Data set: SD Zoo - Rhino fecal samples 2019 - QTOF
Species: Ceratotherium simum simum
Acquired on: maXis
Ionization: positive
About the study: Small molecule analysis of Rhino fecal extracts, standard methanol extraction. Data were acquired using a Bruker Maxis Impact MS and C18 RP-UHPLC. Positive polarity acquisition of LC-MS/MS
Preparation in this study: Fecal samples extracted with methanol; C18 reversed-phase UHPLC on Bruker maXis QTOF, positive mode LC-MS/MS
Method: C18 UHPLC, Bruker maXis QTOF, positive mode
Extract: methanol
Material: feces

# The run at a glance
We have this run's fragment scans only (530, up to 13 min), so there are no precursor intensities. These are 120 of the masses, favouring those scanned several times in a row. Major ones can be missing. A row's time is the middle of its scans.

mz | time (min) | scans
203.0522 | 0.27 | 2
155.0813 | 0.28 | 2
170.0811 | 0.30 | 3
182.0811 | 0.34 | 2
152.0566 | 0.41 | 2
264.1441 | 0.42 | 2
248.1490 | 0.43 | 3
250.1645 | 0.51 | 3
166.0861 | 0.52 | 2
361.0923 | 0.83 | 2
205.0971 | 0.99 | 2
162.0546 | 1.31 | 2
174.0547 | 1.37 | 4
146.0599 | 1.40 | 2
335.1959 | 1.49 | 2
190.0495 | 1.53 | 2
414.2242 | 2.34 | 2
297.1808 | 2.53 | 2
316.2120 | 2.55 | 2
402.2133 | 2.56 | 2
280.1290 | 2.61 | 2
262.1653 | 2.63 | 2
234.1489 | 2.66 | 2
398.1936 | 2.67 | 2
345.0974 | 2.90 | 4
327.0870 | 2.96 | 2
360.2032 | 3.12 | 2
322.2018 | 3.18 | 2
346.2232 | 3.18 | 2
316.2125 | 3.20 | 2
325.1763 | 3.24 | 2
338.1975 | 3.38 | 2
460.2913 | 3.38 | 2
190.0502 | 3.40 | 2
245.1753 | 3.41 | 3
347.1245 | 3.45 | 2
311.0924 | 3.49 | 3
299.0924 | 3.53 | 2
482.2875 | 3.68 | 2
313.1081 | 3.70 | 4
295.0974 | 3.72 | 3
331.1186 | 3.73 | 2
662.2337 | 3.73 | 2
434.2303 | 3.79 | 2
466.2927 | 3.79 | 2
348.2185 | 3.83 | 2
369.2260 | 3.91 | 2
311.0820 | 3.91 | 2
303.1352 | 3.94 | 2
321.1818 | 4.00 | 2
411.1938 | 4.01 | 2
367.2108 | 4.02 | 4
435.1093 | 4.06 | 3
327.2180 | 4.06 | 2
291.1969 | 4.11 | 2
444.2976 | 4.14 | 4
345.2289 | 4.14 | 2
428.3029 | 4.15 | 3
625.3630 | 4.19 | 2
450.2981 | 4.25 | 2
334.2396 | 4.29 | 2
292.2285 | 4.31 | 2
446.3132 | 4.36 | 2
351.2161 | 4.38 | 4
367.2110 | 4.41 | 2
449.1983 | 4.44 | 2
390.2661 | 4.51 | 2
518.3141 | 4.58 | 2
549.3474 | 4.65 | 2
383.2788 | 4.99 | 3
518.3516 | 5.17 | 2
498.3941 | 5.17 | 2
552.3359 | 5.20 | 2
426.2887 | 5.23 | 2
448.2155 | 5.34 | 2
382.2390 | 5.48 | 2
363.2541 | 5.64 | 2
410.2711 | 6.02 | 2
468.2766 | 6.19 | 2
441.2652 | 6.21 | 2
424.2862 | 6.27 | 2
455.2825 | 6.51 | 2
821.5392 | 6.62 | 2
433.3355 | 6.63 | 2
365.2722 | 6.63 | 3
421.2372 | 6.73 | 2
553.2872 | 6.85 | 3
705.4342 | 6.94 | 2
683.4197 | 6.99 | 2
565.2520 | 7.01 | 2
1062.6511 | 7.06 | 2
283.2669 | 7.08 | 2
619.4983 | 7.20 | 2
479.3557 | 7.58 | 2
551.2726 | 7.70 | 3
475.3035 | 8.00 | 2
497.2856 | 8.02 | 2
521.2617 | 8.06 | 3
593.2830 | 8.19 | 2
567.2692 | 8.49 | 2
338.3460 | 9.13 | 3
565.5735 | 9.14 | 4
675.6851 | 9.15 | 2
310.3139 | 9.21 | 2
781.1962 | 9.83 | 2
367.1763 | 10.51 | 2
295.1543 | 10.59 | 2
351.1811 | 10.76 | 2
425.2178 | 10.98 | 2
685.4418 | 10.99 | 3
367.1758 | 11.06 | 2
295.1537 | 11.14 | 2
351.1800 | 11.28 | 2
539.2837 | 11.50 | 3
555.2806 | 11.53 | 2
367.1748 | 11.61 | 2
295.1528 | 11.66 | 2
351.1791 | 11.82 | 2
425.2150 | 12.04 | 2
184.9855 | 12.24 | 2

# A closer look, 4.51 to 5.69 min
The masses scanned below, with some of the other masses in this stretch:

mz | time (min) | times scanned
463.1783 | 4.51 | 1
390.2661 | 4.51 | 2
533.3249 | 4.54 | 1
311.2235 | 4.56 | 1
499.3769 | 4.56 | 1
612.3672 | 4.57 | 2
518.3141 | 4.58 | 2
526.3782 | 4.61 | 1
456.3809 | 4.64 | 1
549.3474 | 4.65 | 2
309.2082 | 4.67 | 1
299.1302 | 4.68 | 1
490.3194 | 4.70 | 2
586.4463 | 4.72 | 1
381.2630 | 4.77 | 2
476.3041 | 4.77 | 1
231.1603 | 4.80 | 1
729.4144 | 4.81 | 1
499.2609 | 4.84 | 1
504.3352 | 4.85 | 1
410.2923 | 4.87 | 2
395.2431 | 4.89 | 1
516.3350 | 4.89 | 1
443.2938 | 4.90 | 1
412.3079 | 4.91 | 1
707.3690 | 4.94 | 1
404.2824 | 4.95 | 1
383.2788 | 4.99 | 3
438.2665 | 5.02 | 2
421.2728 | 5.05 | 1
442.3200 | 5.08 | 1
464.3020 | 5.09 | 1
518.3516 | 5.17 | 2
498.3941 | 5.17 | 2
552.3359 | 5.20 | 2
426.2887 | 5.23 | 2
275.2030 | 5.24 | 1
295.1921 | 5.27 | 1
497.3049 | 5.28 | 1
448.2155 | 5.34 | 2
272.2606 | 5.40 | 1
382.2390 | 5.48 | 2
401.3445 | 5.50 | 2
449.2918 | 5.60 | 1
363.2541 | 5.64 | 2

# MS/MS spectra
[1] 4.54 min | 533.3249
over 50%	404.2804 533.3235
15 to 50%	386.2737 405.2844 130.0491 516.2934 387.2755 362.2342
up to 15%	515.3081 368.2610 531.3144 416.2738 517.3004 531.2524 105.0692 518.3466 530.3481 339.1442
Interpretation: Neutral losses: C5H7NO3 to 404.2804.

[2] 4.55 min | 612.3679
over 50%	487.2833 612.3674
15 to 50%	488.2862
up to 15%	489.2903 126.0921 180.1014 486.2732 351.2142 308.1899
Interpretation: Tentative formulas, best first: C32H55NO8P+, score 0.14.

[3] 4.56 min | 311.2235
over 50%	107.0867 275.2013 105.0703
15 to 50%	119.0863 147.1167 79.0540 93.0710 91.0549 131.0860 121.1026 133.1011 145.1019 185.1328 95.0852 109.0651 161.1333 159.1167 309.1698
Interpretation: Composition C18H31O4+; not identified further. Class: Fatty Acyls.
Peaks:
275.2013 = C18H27O2+ (loss of 2 H2O)
161.1333 = C12H17+ (loss of C6H14O4)
159.1167 = C12H15+
147.1167 = C11H15+ (loss of C7H16O4)
145.1019 = C11H13+
133.1011 = C10H13+ (loss of C8H18O4)
131.0860 = C10H11+
119.0863 = C9H11+ (loss of C9H20O4)
109.0651 = C7H9O+
107.0867 = C8H11+
105.0703 = C8H9+
95.0852 = C7H11+
93.0710 = C7H9+
91.0549 = C7H7+
79.0540 = C6H7+

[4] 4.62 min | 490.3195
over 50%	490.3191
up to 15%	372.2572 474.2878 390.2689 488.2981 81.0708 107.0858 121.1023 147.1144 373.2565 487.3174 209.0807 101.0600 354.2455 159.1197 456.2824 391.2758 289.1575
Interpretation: Tentative composition C28H44NO6+. This scan alone may not settle the call.

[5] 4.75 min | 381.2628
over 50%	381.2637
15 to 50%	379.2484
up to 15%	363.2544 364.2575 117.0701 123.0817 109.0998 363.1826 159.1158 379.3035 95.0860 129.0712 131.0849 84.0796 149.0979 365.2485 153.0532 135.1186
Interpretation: Neutral losses: H2O to 363.2544. Low-mass fragments fit 123.0817 C8H11O+, 117.0701 C9H9+, 95.0860 C7H11+, 84.0796 C5H10N+. Commonly read as 84.0796 (lysine or pipecolate immonium), though other structures fit.

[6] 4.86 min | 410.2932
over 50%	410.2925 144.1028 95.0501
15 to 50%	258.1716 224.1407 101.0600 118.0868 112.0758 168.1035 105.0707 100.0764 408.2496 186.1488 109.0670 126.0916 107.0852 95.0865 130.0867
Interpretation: Tentative composition C23H40NO5+. This scan alone may not settle the call.
Peaks:
410.2925 = C23H40NO5+ precursor
258.1716 = C13H24NO4+ (loss of C10H16O)
186.1488 = C10H20NO2+
144.1028 = C7H14NO2+
130.0867 = C6H12NO2+
126.0916 = C7H12NO+
118.0868 = C5H12NO2+
112.0758 = C6H10NO+
107.0852 = C8H11+
105.0707 = C8H9+
101.0600 = C5H9O2+
100.0764 = C5H10NO+
95.0865 = C7H11+
95.0501 = C6H7O+

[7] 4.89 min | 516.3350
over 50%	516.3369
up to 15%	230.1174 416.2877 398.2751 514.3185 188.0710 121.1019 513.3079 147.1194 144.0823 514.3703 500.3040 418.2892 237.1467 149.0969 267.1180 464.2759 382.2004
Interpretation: Low-mass fragments fit 149.0969 C10H13O+, 121.1019 C9H13+.

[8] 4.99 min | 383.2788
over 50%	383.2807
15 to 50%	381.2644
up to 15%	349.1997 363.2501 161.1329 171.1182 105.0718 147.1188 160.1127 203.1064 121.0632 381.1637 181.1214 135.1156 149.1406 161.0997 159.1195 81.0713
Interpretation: Tentative composition C22H39O5+.

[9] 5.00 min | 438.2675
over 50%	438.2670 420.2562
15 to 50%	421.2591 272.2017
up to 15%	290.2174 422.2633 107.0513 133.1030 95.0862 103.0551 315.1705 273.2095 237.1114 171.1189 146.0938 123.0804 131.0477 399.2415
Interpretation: Ion C27H36NO4+, likely [M+H]+ of C27H35NO4; structure open.
Peaks:
438.2670 = C27H36NO4+ precursor
420.2562 = C27H34NO3+ (loss of H2O)
272.2017 = C18H26NO+ (loss of C9H10O3)
237.1114 = C13H17O4+
103.0551 = C8H7+
95.0862 = C7H11+

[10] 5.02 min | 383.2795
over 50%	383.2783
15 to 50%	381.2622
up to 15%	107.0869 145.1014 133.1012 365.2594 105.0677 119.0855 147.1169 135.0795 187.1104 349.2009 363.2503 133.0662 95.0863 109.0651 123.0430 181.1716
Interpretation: Tentative composition C22H39O5+.

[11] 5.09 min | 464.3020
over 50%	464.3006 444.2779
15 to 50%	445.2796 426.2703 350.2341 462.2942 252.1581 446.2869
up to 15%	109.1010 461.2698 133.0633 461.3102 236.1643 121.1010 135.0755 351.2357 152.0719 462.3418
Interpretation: Tentative formulas, best first: C26H42NO6+, score 0.30; C23H46NO6S+, score 0.08. Low-mass fragments fit 121.1010 C9H13+, 109.1010 C8H13+.

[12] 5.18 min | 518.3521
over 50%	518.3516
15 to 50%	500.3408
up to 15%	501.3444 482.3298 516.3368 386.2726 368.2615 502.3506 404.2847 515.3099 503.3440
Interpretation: Tentative composition C30H48NO6+.
Peaks:
518.3516 = C30H48NO6+ precursor
500.3408 = C30H46NO5+ (loss of H2O)
482.3298 = C30H44NO4+ (loss of 2 H2O)
368.2615 = C24H34NO2+ (loss of C6H14O4)

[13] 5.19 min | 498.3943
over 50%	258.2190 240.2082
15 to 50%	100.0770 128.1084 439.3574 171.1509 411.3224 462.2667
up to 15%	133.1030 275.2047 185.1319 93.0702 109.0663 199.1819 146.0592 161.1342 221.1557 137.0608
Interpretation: Ion C32H52NO3+, likely [M+H]+ of C32H51NO3; structure open.
Structure candidates for C32H51NO3 [M+H]+, most likely first:
C=C(C)C1CCC2(COC(C)=O)CCC3(C)C(CCC4C5(C)CCC(=NO)C(C)(C)C5CCC43C)C12: 43%
C=C(C)C1CCC2(C=NO)CCC3(C)C(CCC4C5(C)CCC(OC(C)=O)C(C)(C)C5CCC43C)C12: 11%
other: 46%
Peaks:
439.3574 = C30H47O2+ (loss of C2H5NO)
411.3224 = C28H43O2+ (loss of C4H9NO)
185.1319 = C14H17+
146.0592 = C9H8NO+
137.0608 = C8H9O2+
100.0770 = C5H10NO+
93.0702 = C7H9+

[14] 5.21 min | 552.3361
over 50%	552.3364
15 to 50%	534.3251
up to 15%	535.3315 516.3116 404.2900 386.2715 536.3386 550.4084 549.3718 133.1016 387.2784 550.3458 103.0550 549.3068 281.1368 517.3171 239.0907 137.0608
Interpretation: Tentative composition C33H46NO6+. This scan alone may not settle the call.
Peaks:
552.3364 = C33H46NO6+ precursor
534.3251 = C33H44NO5+ (loss of H2O)
516.3116 = C33H42NO4+ (loss of 2 H2O)
386.2715 = C24H36NO3+ (loss of C9H10O3)
133.1016 = C10H13+
103.0550 = C8H7+

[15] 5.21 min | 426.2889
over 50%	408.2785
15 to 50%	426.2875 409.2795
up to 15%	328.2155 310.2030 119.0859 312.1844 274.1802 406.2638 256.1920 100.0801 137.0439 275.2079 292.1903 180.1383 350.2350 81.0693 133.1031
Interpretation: Composition C23H40NO6+; not identified further. This scan alone may not settle the call.

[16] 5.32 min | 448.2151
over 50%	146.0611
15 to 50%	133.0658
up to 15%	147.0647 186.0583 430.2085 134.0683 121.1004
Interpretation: Tentative composition C27H30NO5+. This scan alone may not settle the call.
Peaks:
146.0611 = C9H8NO+
133.0658 = C9H9O+

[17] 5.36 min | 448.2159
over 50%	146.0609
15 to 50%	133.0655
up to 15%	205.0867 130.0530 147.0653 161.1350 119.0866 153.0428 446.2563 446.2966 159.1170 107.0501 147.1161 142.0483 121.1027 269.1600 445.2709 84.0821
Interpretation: Tentative composition C27H30NO5+. This scan alone may not settle the call.
Peaks:
205.0867 = C12H13O3+
159.1170 = C12H15+
147.1161 = C11H15+
146.0609 = C9H8NO+
133.0655 = C9H9O+
119.0866 = C9H11+
107.0501 = C7H7O+
84.0821 = C5H10N+

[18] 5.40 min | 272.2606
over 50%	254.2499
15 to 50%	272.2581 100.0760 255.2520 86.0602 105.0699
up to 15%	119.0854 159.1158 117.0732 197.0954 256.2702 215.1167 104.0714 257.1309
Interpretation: Ion C16H34NO2+, likely [M+H]+ of C16H33NO2; structure open.
Structure candidates for C16H33NO2 [M+H]+, most likely first:
CCCCCCCCCCCCN1CCOC(O)C1 (in silico): 11%
other: 89%
Peaks:
272.2581 = C16H34NO2+ precursor
254.2499 = C16H32NO+ (loss of H2O)
119.0854 = C9H11+
105.0699 = C8H9+
104.0714 = C4H10NO2+ (loss of C12H24)
100.0760 = C5H10NO+ (loss of C11H24O)
86.0602 = C4H8NO+ (loss of C12H26O)

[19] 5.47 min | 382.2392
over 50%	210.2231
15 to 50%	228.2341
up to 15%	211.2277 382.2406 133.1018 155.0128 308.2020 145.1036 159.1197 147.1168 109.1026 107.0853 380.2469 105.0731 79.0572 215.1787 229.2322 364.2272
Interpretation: Tentative formulas, best first: C21H36NO3S+, score 0.38. Low-mass fragments fit 147.1168 C11H15+, 133.1018 C10H13+.

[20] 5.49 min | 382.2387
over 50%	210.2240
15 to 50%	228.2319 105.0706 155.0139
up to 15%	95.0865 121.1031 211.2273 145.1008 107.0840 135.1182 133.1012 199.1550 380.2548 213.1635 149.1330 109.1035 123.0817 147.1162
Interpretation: Low-mass fragments fit 149.1330 C11H17+, 133.1012 C10H13+, 123.0817 C8H11O+, 105.0706 C8H9+, 95.0865 C7H11+.

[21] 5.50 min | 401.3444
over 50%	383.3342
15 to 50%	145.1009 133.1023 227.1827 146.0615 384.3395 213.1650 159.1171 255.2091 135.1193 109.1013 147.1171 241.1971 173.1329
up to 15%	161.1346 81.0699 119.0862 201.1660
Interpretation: Tentative composition C27H45O2+. Class: Steroids and steroid derivatives.
Structure candidates, most likely first:
5beta-cholestane-3alpha,7alpha,12alpha,26-tetrol, CC(CO)CCCC(C)C1CCC2C3C(O)CC4CC(O)CCC4(C)C3CC(O)C12C as [M+H-2H2O]+: 10%
cholest-5-ene-3beta,7alpha,26-triol, CC(CO)CCCC(C)C1CCC2C3C(O)C=C4CC(O)CCC4(C)C3CCC12C as [M+H-H2O]+: 3%
other: 87%
Peaks:
255.2091 = C19H27+ (loss of C8H18O2)
213.1650 = C16H21+ (loss of C11H24O2)
173.1329 = C13H17+
159.1171 = C12H15+
147.1171 = C11H15+
145.1009 = C11H13+
133.1023 = C10H13+
119.0862 = C9H11+
109.1013 = C8H13+
81.0699 = C6H9+

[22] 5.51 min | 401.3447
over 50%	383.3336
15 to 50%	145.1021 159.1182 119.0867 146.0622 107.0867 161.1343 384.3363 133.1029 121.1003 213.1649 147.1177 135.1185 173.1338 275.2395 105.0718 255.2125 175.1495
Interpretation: [M+H-2H2O]+ of C27H48O4; probably 5beta-cholestane-3alpha,7alpha,12alpha,26-tetrol, CC(CO)CCCC(C)C1CCC2C3C(O)CC4CC(O)CCC4(C)C3CC(O)C12C or a near isomer. Class: Steroids and steroid derivatives.
Structure candidates for C27H48O4 [M+H-2H2O]+, most likely first:
5beta-cholestane-3alpha,7alpha,12alpha,26-tetrol, CC(CO)CCCC(C)C1CCC2C3C(O)CC4CC(O)CCC4(C)C3CC(O)C12C: 17%
other: 83%
Peaks:
383.3336 = C27H43O+ (loss of H2O)
255.2125 = C19H27+ (loss of C8H18O2)
213.1649 = C16H21+ (loss of C11H24O2)
175.1495 = C13H19+
173.1338 = C13H17+
147.1177 = C11H15+
145.1021 = C11H13+
121.1003 = C9H13+
119.0867 = C9H11+
107.0867 = C8H11+

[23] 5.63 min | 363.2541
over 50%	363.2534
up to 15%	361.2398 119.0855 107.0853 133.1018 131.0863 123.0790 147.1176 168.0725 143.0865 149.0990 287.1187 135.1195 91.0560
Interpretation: Tentative composition C22H35O4+.
Peaks:
363.2534 = C22H35O4+ precursor
147.1176 = C11H15+
143.0865 = C11H11+
133.1018 = C10H13+
131.0863 = C10H11+
123.0790 = C8H11O+
119.0855 = C9H11+
107.0853 = C8H11+

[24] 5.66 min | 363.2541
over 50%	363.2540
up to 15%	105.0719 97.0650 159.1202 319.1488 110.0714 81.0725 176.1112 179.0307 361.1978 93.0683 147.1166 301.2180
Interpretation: Tentative composition C22H35O4+. This scan alone may not settle the call.

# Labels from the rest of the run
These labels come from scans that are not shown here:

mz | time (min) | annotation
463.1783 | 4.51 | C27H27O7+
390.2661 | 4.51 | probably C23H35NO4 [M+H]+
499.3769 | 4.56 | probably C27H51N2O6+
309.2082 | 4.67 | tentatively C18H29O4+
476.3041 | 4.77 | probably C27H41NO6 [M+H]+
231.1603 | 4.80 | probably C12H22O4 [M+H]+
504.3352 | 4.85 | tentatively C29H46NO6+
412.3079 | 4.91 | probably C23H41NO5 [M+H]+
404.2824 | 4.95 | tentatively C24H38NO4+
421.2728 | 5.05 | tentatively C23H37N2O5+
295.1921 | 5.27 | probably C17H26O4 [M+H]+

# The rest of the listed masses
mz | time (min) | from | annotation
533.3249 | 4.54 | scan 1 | unknown
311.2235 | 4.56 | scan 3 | C18H31O4+
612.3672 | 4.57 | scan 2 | unknown
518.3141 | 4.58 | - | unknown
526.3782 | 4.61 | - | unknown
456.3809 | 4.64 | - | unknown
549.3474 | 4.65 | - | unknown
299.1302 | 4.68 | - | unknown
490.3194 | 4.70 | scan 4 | tentatively C28H44NO6+
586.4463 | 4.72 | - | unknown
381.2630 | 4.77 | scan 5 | unknown
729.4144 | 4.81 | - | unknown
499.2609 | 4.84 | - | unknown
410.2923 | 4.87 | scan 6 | tentatively C23H40NO5+
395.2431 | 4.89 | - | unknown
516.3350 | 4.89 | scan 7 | unknown
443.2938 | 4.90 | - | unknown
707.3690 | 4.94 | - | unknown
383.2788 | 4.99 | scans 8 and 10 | tentatively C22H39O5+
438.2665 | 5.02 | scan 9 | probably C27H35NO4 [M+H]+
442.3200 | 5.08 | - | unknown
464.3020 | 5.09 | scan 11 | unknown
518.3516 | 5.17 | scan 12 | tentatively C30H48NO6+
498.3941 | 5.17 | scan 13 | probably C32H51NO3 [M+H]+
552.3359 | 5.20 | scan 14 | tentatively C33H46NO6+
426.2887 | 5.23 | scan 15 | probably C23H40NO6+
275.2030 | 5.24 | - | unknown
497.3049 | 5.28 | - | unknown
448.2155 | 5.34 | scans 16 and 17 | tentatively C27H30NO5+
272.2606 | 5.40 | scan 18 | probably C16H33NO2 [M+H]+
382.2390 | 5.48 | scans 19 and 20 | unknown
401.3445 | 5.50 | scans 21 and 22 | likely 5beta-cholestane-3alpha,7alpha,12alpha,26-tetrol or an isomer, C27H48O4 [M+H-2H2O]+
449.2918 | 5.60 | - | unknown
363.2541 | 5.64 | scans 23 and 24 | tentatively C22H35O4+